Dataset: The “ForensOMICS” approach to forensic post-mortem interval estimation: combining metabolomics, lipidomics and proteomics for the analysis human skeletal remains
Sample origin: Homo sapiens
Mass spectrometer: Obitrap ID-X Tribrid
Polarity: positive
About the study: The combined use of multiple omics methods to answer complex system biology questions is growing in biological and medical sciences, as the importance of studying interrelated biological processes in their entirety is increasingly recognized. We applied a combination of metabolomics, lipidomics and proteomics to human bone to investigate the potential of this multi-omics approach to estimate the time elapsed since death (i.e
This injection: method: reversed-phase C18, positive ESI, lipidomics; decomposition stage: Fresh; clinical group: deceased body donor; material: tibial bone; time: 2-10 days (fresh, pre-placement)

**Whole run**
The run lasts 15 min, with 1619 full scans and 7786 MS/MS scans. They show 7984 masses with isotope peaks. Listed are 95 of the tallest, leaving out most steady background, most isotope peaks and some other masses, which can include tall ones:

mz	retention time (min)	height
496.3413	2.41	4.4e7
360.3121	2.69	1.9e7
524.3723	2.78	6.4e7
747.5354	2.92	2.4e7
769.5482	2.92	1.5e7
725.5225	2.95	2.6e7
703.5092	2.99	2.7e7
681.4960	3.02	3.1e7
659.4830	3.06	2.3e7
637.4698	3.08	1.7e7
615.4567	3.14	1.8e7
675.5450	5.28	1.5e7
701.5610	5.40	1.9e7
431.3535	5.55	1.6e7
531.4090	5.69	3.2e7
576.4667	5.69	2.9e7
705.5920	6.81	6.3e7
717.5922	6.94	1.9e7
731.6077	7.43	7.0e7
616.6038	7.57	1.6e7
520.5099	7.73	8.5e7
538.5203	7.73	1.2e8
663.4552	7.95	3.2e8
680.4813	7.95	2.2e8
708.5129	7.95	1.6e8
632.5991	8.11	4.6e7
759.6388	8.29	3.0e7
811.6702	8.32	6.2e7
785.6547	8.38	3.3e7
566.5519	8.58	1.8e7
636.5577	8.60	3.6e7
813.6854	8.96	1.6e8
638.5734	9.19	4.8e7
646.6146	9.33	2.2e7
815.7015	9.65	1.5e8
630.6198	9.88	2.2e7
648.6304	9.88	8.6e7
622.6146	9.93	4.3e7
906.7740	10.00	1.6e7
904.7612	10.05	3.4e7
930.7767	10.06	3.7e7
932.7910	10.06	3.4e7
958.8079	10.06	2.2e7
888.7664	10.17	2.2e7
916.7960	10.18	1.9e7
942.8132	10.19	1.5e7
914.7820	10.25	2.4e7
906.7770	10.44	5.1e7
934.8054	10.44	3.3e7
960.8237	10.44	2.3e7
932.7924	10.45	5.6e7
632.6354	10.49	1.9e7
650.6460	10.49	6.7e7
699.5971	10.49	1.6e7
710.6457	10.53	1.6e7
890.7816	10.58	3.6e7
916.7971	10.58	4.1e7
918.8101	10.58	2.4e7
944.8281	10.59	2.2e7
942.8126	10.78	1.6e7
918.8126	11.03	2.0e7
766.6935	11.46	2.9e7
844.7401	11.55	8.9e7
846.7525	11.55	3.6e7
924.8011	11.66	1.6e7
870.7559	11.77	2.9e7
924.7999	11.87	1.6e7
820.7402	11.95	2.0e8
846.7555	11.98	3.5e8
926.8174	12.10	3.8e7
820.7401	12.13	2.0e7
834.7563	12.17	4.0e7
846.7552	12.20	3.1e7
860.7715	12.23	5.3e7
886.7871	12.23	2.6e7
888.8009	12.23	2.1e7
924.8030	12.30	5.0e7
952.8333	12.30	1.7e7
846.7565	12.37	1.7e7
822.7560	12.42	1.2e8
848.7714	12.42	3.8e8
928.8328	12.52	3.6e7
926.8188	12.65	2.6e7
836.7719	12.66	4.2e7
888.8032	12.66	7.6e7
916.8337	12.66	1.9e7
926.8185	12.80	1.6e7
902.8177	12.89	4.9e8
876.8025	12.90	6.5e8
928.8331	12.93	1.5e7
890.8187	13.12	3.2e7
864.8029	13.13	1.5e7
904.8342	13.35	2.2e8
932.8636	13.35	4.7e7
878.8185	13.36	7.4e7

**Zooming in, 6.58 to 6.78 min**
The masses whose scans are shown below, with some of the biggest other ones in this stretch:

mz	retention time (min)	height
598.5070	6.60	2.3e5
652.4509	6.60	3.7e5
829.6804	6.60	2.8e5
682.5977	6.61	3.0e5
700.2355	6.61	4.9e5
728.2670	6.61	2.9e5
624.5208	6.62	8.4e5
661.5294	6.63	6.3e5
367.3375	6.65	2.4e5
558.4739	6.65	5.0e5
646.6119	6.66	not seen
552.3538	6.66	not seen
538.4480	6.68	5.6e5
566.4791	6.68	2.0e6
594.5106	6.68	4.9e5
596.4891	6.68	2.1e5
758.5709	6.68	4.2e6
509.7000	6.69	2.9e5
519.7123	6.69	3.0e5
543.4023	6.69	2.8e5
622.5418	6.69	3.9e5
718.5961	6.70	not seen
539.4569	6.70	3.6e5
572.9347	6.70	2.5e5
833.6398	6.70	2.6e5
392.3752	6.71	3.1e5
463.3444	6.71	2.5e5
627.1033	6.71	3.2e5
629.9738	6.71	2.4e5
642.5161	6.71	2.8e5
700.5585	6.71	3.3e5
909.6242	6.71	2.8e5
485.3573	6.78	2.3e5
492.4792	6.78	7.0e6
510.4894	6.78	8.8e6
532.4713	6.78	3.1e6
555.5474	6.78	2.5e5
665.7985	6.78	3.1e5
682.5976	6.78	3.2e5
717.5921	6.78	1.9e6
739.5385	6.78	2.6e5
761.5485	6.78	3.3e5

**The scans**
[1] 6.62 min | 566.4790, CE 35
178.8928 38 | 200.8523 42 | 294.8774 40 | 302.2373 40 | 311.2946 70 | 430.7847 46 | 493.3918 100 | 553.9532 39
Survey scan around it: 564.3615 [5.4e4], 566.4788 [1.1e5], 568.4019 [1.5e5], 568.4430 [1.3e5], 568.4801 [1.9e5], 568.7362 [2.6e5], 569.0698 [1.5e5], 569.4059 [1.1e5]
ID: Best ion formula, uncertain: C34H64NO5+. This scan alone may not settle the call. Some main peaks are unassigned, so the spectrum may be mixed.

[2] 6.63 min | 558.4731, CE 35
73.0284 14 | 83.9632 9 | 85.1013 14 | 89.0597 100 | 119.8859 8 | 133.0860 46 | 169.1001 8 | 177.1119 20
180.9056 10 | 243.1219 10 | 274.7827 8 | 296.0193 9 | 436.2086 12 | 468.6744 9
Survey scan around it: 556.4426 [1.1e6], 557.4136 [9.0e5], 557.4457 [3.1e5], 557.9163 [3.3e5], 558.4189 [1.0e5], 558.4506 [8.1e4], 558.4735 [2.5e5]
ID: Best ion formula, uncertain: C32H64NO6+. (p = 0.56) The spectrum may be mixed.
Peaks: 243.1219: C12H19O5+; 85.1013: C6H13+; 73.0284: C3H5O2+

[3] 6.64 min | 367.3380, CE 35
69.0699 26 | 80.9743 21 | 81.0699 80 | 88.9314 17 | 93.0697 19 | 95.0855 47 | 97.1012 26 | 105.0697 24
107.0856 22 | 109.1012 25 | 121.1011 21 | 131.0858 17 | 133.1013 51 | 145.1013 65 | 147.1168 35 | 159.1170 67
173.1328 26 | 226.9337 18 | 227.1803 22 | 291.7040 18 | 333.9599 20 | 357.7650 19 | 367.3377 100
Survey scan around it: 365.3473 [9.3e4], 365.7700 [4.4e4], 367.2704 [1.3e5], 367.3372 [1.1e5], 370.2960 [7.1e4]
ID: Best ion formula, uncertain: C27H43+. This scan alone may not settle the call. (p = 0.69) The spectrum may be mixed.
Peaks: 367.3377: precursor; 227.1803: C17H23+ loss of C10H20; 173.1328: C13H17+ loss of C14H26; 159.1170: C12H15+; 147.1168: C11H15+; 145.1013: C11H13+; 131.0858: C10H11+; 121.1011: C9H13+; 109.1012: C8H13+; 107.0856: C8H11+; 105.0697: C8H9+; 97.1012: C7H13+; 95.0855: C7H11+; 93.0697: C7H9+; 81.0699: C6H9+; 69.0699: C5H9+
Chance of each structure for C27H46O2 [M+H-2H2O]+: 4beta-hydroxy-cholesterol (LMST01010014), CC(C)CCCC(C)C1CCC2C3CC=C4C(O)C(O)CCC4(C)C3CCC12C, p=0.10; 22R-hydroxycholesterol (LMST01010086), CC(C)CCC(O)C(C)C1CCC2C3CC=C4CC(O)CCC4(C)C3CCC12C, p=0.05; 25-Hydroxycholesterol, CC(CCCC(C)(C)O)C1CCC2C3CC=C4CC(O)CCC4(C)C3CCC12C, p=0.03; none of these, p=0.82

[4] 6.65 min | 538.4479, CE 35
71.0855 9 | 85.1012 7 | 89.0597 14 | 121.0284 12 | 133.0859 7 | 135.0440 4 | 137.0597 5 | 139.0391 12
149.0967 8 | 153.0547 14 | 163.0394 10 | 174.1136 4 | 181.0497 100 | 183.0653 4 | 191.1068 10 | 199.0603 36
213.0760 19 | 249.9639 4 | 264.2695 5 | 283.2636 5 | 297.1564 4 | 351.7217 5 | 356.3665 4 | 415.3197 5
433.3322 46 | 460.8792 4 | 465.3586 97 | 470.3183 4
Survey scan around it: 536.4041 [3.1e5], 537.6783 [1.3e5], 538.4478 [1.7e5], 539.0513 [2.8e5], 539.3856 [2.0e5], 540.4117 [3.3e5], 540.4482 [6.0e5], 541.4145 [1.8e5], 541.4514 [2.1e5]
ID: Best ion formula, uncertain: C32H60NO5+. (p = 0.66) The spectrum may be mixed.
Peaks: 465.3586: C28H49O5+ loss of C4H11N; 283.2636: C18H35O2+; 264.2695: C18H34N+; 213.0760: C10H13O5+; 199.0603: C9H11O5+; 191.1068: C12H15O2+; 183.0653: C9H11O4+; 181.0497: C9H9O4+; 163.0394: C9H7O3+; 153.0547: C8H9O3+; 149.0967: C10H13O+; 139.0391: C7H7O3+; 137.0597: C8H9O2+; 135.0440: C8H7O2+; 121.0284: C7H5O2+; 85.1012: C6H13+; 71.0855: C5H11+

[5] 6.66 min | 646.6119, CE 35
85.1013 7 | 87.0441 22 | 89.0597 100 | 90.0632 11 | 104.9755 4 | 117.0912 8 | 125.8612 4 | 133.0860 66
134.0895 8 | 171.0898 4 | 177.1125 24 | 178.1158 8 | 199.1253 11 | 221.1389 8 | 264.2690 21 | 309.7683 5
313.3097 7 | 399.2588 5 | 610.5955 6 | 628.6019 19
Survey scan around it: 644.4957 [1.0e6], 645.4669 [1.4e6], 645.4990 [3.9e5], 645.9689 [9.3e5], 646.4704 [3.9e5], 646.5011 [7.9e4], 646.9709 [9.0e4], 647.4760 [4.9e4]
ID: Losses from the precursor: H2O to 628.6019. Small ions: 117.0912 C6H13O2+, 89.0597 C4H9O2+, 87.0441 C4H7O2+, 85.1013 C6H13+. Commonly read as 89.0597 (polyethylene glycol unit), though other structures fit. No confident formula. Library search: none.

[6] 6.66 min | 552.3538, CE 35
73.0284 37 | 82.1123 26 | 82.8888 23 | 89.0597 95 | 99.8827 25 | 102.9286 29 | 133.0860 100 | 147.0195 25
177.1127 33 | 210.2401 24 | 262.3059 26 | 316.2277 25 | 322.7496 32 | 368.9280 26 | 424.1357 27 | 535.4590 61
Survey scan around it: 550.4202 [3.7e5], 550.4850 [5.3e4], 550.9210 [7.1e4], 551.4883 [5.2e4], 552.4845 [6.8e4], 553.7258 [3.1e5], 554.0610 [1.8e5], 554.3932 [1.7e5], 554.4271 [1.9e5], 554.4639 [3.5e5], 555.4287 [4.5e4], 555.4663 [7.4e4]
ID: Best ion formula, uncertain: C30H50NO8+. Some main peaks are unassigned, so the spectrum may be mixed.

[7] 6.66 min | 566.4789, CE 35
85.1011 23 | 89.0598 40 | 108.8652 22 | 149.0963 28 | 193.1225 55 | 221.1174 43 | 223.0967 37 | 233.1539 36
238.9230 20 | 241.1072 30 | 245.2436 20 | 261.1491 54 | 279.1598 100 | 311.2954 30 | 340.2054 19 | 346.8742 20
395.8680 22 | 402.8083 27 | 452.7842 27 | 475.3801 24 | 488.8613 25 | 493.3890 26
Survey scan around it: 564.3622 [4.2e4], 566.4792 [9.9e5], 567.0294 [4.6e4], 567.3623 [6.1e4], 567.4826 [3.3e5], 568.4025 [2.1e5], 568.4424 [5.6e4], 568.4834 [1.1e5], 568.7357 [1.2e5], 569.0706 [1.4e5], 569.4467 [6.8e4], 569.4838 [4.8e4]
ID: Best ion formula, uncertain: C34H64NO5+. (p = 0.76).
Peaks: 493.3890: C30H53O5+ loss of C4H11N; 311.2954: C20H39O2+; 279.1598: C16H23O4+; 261.1491: C16H21O3+; 241.1072: C12H17O5+; 233.1539: C15H21O2+; 223.0967: C12H15O4+; 221.1174: C13H17O3+; 193.1225: C12H17O2+; 149.0963: C10H13O+; 85.1011: C6H13+

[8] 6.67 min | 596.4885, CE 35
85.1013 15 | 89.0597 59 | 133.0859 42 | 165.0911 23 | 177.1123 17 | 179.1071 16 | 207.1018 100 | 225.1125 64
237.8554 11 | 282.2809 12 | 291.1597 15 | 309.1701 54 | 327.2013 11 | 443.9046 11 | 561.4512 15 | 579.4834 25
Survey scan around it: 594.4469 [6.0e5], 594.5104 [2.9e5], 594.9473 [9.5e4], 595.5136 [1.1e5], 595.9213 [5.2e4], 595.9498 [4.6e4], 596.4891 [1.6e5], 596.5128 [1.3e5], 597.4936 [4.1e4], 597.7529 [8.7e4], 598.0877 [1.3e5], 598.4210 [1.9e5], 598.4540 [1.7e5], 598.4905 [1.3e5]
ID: Best ion formula, uncertain: C35H66NO6+. This spectrum alone may not be enough to confirm it. (p = 0.52) The spectrum may be mixed.
Peaks: 561.4512: C35H61O5+ loss of H2O + NH3; 309.1701: C17H25O5+; 291.1597: C17H23O4+; 225.1125: C12H17O4+; 207.1018: C12H15O3+; 179.1071: C11H15O2+; 165.0911: C10H13O2+; 85.1013: C6H13+

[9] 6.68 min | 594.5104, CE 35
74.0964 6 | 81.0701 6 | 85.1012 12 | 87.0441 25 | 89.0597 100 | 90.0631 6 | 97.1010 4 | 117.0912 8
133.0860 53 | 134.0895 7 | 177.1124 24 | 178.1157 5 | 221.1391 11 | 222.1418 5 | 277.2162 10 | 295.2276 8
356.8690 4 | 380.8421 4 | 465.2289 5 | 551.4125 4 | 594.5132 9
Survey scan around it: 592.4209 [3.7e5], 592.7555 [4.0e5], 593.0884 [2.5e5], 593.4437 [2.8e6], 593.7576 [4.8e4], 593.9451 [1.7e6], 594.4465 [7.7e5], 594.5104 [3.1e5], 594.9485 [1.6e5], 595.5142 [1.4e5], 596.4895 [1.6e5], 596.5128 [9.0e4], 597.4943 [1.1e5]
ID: Likely formula C36H64O5 ([M+NH4]+, ion C36H68NO5+). (p = 0.76) The spectrum may be mixed.
Peaks: 594.5132: precursor; 295.2276: C18H31O3+; 277.2162: C18H29O2+; 117.0912: C6H13O2+; 87.0441: C4H7O2+; 85.1012: C6H13+; 81.0701: C6H9+
Chance of each structure for C36H64O5 [M+NH4]+: CCCCCCCCC=CCCCCCCCC(=O)OC(C=CC(=O)CCCCCCCCC(=O)O)CCCCC (in silico), p=0.08; 13-[(Z)-octadec-9-enoyl]oxy-12-oxooctadec-9-enoic acid, CCCCCCCCC=CCCCCCCCC(=O)OC(CCCCC)C(=O)CC=CCCCCCCCC(=O)O, p=0.04; none of these, p=0.88

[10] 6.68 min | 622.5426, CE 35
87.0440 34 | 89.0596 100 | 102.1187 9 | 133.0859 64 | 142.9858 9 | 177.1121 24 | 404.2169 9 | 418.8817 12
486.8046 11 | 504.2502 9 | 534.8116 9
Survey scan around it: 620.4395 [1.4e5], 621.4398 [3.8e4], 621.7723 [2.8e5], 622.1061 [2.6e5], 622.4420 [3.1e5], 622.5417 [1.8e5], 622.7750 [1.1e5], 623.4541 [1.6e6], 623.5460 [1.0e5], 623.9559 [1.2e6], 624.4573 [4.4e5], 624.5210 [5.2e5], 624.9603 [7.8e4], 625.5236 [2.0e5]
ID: Small ions: 89.0596 C4H9O2+, 87.0440 C4H7O2+. Commonly read as 89.0596 (polyethylene glycol unit), though other structures fit. No confident formula. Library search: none. The spectrum may be mixed.

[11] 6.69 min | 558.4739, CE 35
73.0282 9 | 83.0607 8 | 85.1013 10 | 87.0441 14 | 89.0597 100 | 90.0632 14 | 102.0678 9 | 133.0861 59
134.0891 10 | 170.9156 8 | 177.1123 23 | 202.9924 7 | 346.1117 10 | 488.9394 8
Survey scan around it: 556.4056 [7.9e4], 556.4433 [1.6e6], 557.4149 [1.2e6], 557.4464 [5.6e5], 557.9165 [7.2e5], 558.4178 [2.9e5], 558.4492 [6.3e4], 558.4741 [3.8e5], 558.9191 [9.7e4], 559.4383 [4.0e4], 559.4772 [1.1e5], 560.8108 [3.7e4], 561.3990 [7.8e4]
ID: Small ions: 89.0597 C4H9O2+, 87.0441 C4H7O2+, 85.1013 C6H13+, 83.0607 C4H7N2+, 73.0282 C3H5O2+. Commonly read as 89.0597 (polyethylene glycol unit), though other structures fit. No confident formula. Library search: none. The spectrum may be mixed.

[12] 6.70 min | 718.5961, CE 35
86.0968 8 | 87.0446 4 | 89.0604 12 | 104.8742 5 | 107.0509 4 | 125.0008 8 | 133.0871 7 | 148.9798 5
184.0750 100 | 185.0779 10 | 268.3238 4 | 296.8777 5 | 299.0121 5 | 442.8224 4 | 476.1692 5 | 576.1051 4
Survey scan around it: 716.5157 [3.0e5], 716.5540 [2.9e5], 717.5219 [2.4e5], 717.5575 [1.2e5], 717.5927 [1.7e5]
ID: Likely the lipid SM 35:1;O2 (C40H81N2O6P, [M+H]+). The selected precursor is its M+1 isotope peak. (p = 0.84)

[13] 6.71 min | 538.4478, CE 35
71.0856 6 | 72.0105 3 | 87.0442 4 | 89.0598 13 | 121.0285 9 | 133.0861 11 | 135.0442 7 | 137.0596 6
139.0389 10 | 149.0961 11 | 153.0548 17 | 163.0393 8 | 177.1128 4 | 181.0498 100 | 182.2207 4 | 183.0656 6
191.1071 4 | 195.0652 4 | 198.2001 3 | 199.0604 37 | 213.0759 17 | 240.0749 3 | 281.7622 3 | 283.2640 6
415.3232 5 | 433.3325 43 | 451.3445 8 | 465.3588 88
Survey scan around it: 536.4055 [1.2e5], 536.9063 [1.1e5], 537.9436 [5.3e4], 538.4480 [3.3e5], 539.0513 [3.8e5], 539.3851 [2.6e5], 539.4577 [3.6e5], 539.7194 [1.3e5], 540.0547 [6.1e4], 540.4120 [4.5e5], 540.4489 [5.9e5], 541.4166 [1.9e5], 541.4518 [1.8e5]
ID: Best ion formula, uncertain: C32H60NO5+. (p = 0.66) The spectrum may be mixed.
Peaks: 465.3588: C28H49O5+ loss of C4H11N; 283.2640: C18H35O2+; 213.0759: C10H13O5+; 199.0604: C9H11O5+; 195.0652: C10H11O4+; 191.1071: C12H15O2+; 183.0656: C9H11O4+; 181.0498: C9H9O4+; 163.0393: C9H7O3+; 153.0548: C8H9O3+; 149.0961: C10H13O+; 139.0389: C7H7O3+; 137.0596: C8H9O2+; 135.0442: C8H7O2+; 121.0285: C7H5O2+; 71.0856: C5H11+

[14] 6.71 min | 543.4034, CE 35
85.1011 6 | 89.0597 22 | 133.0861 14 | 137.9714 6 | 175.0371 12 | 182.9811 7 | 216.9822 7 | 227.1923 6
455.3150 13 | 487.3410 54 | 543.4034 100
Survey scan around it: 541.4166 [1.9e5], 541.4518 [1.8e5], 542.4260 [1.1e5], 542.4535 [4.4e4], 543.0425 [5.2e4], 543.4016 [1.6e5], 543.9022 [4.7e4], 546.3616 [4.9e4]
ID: Losses from the precursor: C4H8 to 487.3410. Small ions: 89.0597 C4H9O2+, 85.1011 C6H13+. Commonly read as 89.0597 (polyethylene glycol unit), though other structures fit. No confident formula. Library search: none.

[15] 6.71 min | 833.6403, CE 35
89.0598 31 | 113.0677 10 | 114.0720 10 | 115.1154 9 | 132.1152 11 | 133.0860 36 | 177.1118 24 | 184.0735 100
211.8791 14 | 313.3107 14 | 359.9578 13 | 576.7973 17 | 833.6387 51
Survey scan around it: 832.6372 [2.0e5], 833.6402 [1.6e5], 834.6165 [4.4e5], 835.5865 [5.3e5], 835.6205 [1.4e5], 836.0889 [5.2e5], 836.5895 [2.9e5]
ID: Small ions: 89.0598 C4H9O2+. Commonly read as 89.0598 (polyethylene glycol unit), though other structures fit. No confident formula. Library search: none.

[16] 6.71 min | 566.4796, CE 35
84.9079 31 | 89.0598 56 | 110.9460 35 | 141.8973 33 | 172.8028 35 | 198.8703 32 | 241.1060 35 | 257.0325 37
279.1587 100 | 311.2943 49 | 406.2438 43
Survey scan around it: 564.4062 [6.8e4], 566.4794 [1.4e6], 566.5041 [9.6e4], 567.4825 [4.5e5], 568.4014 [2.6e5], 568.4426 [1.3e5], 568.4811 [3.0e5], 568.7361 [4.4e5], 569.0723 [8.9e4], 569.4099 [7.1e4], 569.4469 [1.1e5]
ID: Best ion formula, uncertain: C34H64NO5+. This scan alone may not settle the call.

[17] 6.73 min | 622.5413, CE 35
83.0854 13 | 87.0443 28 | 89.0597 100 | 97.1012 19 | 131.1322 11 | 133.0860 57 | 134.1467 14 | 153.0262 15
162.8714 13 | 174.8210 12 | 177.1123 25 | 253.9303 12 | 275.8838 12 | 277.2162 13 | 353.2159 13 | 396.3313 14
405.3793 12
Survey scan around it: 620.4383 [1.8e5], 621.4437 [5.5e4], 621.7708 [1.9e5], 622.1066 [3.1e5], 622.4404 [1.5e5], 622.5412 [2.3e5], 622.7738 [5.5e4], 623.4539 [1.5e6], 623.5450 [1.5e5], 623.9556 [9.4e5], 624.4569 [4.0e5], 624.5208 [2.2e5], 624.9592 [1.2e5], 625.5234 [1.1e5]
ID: Small ions: 97.1012 C7H13+, 89.0597 C4H9O2+, 87.0443 C4H7O2+, 83.0854 C6H11+. Commonly read as 89.0597 (polyethylene glycol unit), though other structures fit. No confident formula. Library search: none. The spectrum may be mixed.

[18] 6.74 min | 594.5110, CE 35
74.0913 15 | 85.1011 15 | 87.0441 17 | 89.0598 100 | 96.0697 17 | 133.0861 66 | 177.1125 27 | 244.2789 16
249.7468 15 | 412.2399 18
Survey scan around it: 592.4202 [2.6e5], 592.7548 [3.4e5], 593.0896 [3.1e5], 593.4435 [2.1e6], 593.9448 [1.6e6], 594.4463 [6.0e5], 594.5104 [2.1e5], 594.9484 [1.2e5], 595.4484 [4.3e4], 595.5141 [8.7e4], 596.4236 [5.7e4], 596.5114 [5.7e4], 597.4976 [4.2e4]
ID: Likely formula C36H64O5 ([M+NH4]+, ion C36H68NO5+). This scan alone may not settle the call. (p = 0.76) The spectrum may be mixed.
Peaks: 87.0441: C4H7O2+; 85.1011: C6H13+

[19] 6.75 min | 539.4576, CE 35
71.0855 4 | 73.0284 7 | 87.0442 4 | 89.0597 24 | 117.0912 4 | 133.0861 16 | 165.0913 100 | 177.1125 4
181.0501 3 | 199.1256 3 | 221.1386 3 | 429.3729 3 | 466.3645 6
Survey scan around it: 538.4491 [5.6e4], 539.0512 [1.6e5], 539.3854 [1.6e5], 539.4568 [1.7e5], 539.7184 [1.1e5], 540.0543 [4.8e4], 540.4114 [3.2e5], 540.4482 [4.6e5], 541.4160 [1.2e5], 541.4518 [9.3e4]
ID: Small ions: 165.0913 C10H13O2+, 89.0597 C4H9O2+, 73.0284 C3H5O2+. Commonly read as 89.0597 (polyethylene glycol unit), though other structures fit. No confident formula. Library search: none. The spectrum may be mixed.

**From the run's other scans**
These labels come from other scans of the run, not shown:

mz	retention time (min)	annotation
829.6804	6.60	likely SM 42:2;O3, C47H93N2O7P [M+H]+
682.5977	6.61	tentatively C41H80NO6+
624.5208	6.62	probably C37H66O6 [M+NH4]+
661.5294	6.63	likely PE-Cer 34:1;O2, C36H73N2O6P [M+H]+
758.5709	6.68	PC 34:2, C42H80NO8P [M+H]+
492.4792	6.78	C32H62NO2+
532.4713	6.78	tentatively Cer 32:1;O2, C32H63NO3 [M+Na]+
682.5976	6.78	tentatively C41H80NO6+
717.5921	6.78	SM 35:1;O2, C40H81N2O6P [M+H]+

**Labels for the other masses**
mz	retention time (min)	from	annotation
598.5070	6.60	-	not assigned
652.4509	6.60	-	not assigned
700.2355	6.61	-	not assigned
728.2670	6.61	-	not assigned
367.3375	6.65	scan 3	tentatively C27H43+ (the spectrum may be mixed)
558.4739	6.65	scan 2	tentatively C32H64NO6+ (the spectrum may be mixed)
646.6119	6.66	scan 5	not assigned
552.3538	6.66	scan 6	tentatively C30H50NO8+ (the spectrum may be mixed) (not in the survey scan, so doubtful)
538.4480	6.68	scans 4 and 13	tentatively C32H60NO5+ (the spectrum may be mixed)
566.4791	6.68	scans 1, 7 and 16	tentatively C34H64NO5+ (the spectrum may be mixed)
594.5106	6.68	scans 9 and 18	probably C36H64O5 [M+NH4]+ (the spectrum may be mixed)
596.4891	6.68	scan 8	tentatively C35H66NO6+ (the spectrum may be mixed)
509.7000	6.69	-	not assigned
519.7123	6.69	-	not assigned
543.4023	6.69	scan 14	not assigned
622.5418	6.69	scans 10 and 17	not assigned
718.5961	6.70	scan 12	perhaps an isotope peak of C40H82N2O6P+ (not in the survey scan, so doubtful)
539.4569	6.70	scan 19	not assigned
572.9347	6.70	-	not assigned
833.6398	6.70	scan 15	not assigned
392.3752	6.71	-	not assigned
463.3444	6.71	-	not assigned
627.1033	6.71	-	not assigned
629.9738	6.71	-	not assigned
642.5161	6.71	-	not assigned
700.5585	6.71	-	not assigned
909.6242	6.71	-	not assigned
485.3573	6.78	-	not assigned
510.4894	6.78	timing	probably [M+H]+ of the molecule that gives 532.4713 (tentatively Cer 32:1;O2)
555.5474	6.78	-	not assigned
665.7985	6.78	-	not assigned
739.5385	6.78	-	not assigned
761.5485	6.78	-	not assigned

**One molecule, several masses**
- At 6.78 min, 2 masses probably come from one molecule, tentatively Cer 32:1;O2 (C32H63NO3): 532.4713 [M+Na]+ and 510.4894 [M+H]+.